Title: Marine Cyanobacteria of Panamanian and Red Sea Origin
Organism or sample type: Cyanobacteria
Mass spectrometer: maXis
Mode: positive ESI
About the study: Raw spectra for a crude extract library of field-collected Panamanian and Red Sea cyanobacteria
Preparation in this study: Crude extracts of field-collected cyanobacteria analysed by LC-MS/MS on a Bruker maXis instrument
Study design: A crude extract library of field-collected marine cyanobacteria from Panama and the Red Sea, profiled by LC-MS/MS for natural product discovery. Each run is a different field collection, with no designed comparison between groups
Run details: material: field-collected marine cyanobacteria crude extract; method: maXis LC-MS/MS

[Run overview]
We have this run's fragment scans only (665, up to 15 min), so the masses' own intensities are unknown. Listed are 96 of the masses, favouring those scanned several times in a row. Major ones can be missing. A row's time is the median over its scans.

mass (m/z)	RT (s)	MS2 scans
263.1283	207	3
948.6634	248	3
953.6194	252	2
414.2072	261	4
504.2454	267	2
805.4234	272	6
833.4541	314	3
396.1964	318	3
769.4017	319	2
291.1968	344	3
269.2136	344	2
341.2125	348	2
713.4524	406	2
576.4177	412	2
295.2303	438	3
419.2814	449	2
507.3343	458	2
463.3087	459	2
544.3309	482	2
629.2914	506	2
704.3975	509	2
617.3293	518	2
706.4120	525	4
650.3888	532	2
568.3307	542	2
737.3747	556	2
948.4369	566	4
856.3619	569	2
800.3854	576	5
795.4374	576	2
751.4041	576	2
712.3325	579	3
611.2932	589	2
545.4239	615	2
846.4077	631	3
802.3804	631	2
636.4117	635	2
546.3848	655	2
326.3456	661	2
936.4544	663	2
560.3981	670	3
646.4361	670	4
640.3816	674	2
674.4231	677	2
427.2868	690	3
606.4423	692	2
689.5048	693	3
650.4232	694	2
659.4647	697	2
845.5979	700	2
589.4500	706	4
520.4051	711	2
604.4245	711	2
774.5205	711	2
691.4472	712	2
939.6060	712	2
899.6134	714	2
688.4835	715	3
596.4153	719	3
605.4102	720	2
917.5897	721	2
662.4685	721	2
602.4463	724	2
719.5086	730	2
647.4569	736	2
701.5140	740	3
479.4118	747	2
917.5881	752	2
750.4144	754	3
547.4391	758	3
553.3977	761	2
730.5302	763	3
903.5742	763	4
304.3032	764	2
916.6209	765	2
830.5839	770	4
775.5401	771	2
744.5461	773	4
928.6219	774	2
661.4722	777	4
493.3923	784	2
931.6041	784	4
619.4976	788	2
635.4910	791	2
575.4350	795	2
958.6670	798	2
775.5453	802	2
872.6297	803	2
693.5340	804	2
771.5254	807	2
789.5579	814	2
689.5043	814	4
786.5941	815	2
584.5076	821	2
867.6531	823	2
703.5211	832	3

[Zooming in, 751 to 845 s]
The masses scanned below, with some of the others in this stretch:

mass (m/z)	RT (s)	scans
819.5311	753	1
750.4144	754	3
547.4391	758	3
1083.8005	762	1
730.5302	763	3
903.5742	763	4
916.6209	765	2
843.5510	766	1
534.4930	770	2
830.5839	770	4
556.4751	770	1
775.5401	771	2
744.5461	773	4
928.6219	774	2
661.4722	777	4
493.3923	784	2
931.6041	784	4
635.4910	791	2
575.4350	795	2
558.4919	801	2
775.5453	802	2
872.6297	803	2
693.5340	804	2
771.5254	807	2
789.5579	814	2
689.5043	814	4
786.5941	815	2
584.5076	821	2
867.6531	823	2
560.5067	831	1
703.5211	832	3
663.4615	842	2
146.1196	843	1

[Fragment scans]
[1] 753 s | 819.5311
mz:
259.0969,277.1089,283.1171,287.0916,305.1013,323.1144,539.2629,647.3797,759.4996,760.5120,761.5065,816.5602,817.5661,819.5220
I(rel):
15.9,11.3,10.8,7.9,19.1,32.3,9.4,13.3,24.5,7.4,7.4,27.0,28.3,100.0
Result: Best ion formula, uncertain: C44H76NaO12+. This scan alone may not settle the call.
Assigned peaks:
277.1089 C15H17O5+
323.1144 C16H19O7+
647.3797 C34H56NaO10+
759.4996 C42H72NaO10+ (C2H4O2 lost)
819.5220 precursor

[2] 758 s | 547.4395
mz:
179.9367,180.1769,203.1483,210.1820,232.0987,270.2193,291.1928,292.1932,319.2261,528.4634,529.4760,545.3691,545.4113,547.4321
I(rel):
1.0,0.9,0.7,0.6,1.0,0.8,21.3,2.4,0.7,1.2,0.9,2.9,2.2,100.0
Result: Ion C34H59O5+, likely [M+H]+ of C34H58O5; structure open. This scan alone may not settle the call.
Assigned peaks:
291.1928 C18H27O3+
547.4321 precursor
Structure candidates for C34H58O5 [M+H]+, most likely first:
COc1cc(C=CC(=O)OCCCCCCCCCCCCCCCCCCCCCCCCO)ccc1O 0.28
not listed 0.72

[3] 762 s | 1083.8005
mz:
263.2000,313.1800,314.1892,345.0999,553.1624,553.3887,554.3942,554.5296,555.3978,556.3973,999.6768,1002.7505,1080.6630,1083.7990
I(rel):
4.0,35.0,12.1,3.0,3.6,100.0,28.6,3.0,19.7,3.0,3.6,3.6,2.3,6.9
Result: Best ion formula, uncertain: C60H116NaO10S2+. Another ion of the same compound would help confirm this. Some main peaks are unassigned, so the spectrum may be mixed.

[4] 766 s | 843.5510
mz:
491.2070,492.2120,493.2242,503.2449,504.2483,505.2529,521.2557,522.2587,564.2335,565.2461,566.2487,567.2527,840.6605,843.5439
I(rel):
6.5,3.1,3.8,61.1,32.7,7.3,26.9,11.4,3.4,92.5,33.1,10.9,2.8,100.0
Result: Best ion formula, uncertain: C53H71N4O5+. This scan alone may not settle the call.
Assigned peaks:
491.2070 C30H27N4O3+
493.2242 C30H29N4O3+
503.2449 C32H31N4O2+
521.2557 C32H33N4O3+
565.2461 C33H33N4O5+
843.5439 precursor
Structure candidates for C53H70N4O5 [M+H]+, most likely first:
Aristophyll-C, C=Cc1c(C)c2cc3nc(c4c5[nH]c(cc6nc(cc1[nH]2)C(C)=C6CC)c(C)c5C(=O)OC4=O)C(CCC(=O)OCC=C(C)CCCC(C)CCCC(C)CCCC(C)C)C3C 0.21
C=CC1=C(C)c2cc3[nH]c(c4c5[nH]c(cc6nc(cc1n2)C(C)=C6CC)c(C)c5C(=O)OC4=O)C(CCC(=O)OCC(C)=CCCC(C)CCCC(C)CCCC(C)CC)C3C 0.03
not listed 0.76

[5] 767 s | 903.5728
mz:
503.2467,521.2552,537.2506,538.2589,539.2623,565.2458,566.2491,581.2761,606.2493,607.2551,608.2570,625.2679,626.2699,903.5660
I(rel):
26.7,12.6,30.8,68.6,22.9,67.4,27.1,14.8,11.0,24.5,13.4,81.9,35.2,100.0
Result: [M+H]+ of C55H74N4O7; a weak lead is C=Cc1c(C)c2cc3nc(c4c5nc(cc6[nH]c(cc1[nH]2)c(C)c6CC)C(C)=C5C(=O)OC4(O)C(=O)OC)C(CCC(=O)OCC=C(C)CCCC(C)CCCC(C)CCCC(C)C)C3C or something close to it. This scan alone may not settle the call.
Assigned peaks:
537.2506 C32H33N4O4+
565.2458 C33H33N4O5+
581.2761 C34H37N4O5+
606.2493 C37H36NO7+
607.2551 C35H35N4O6+
625.2679 C35H37N4O7+
903.5660 precursor

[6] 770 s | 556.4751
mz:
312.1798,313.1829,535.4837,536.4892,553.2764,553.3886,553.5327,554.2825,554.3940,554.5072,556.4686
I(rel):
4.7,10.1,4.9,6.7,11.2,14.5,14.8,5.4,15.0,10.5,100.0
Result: The ion is C34H63NNaO3+. Another ion of the same compound would help confirm this.

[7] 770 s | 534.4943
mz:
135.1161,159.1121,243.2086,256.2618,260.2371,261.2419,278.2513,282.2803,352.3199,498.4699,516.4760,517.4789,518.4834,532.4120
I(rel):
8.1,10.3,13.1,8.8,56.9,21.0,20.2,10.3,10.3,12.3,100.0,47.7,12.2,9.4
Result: A weak lead: Cer 34:3;O2, C34H63NO3, [M+H]+.
Assigned peaks:
135.1161 C10H15+
243.2086 C18H27+
256.2618 C16H34NO+
260.2371 C18H30N+
278.2513 C18H32NO+
282.2803 C18H36NO+
352.3199 C22H42NO2+
498.4699 C34H60NO+ (2 H2O lost)
516.4760 C34H62NO2+ (H2O lost)

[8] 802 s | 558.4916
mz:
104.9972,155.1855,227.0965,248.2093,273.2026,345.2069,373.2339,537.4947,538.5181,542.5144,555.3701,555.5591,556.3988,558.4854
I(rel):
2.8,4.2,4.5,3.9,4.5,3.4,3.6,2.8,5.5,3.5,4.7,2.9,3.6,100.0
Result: The ion is C34H65NNaO3+. Another ion of the same compound would help confirm this.

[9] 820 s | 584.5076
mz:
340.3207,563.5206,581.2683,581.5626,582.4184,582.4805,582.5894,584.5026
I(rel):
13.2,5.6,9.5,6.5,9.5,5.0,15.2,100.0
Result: Best ion formula, uncertain: C36H67NNaO3+. Another ion of the same compound would help confirm this.

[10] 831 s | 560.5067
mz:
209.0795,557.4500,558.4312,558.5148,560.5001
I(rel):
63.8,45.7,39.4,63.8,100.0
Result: Best ion formula, uncertain: C34H67NNaO3+. Another ion of the same compound would help confirm this.

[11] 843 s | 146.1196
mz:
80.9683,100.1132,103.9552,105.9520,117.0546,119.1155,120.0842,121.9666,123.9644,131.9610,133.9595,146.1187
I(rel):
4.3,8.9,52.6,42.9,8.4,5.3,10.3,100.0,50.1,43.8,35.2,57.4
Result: Likely inorganic or metal-containing ion.

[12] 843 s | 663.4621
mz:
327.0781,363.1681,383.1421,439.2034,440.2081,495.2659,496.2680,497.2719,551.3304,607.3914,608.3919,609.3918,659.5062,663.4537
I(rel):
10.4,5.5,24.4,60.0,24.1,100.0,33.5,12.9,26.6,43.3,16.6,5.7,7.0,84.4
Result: Likely Tris(2,4-di-tert-butylphenyl)phosphate, CC(C)(C)c1ccc(OP(=O)(Oc2ccc(C(C)(C)C)cc2C(C)(C)C)Oc2ccc(C(C)(C)C)cc2C(C)(C)C)c(C(C)(C)C)c1 (C42H63O4P, [M+H]+).
Assigned peaks:
363.1681 C20H28O4P+
383.1421 C22H24O4P+
439.2034 C26H32O4P+
495.2659 C30H40O4P+
551.3304 C34H48O4P+
607.3914 C38H56O4P+ (C4H8 lost)
663.4537 precursor
Structure candidates for C42H63O4P [M+H]+, most likely first:
Tris(2,4-di-tert-butylphenyl)phosphate, CC(C)(C)c1ccc(OP(=O)(Oc2ccc(C(C)(C)C)cc2C(C)(C)C)Oc2ccc(C(C)(C)C)cc2C(C)(C)C)c(C(C)(C)C)c1 0.74
not listed 0.26

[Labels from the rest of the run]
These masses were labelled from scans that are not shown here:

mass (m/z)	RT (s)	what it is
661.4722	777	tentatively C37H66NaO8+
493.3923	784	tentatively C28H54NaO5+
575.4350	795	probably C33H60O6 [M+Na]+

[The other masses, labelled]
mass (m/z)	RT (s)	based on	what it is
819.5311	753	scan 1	tentatively C44H76NaO12+
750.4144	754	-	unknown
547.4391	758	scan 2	probably C34H58O5 [M+H]+
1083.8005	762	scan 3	tentatively C60H116NaO10S2+ (the spectrum may be mixed)
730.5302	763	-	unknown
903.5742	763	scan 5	tentatively C=Cc1c(C)c2cc3nc(c4c5nc(cc6[nH]c(cc1[nH]2)c(C)c6CC)C(C)=C5C(=O)OC4(O)C(=O)OC)C(CCC(=O)OCC=C(C)CCCC(C)CCCC(C)CCCC(C)C)C3C or an isomer, C55H74N4O7 [M+H]+
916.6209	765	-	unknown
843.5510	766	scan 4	tentatively C53H71N4O5+
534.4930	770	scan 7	tentatively Cer 34:3;O2, C34H63NO3 [M+H]+
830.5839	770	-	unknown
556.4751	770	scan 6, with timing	probably [M+Na]+ of the molecule that gives 534.4930 (tentatively Cer 34:3;O2)
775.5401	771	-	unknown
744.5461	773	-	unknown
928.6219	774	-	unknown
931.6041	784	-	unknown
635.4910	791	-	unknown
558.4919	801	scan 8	probably C34H65NNaO3+
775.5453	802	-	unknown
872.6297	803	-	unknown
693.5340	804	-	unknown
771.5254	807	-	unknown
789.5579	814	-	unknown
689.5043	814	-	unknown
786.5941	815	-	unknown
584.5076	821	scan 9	tentatively C36H67NNaO3+
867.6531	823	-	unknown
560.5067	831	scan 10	tentatively C34H67NNaO3+
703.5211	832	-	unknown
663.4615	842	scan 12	likely Tris(2,4-di-tert-butylphenyl)phosphate, C42H63O4P [M+H]+, usually a lab contaminant
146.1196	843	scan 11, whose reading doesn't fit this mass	unknown

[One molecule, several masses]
- At 770 s, 2 masses probably come from one molecule, tentatively Cer 34:3;O2 (C34H63NO3): 534.4930 [M+H]+ and 556.4751 [M+Na]+.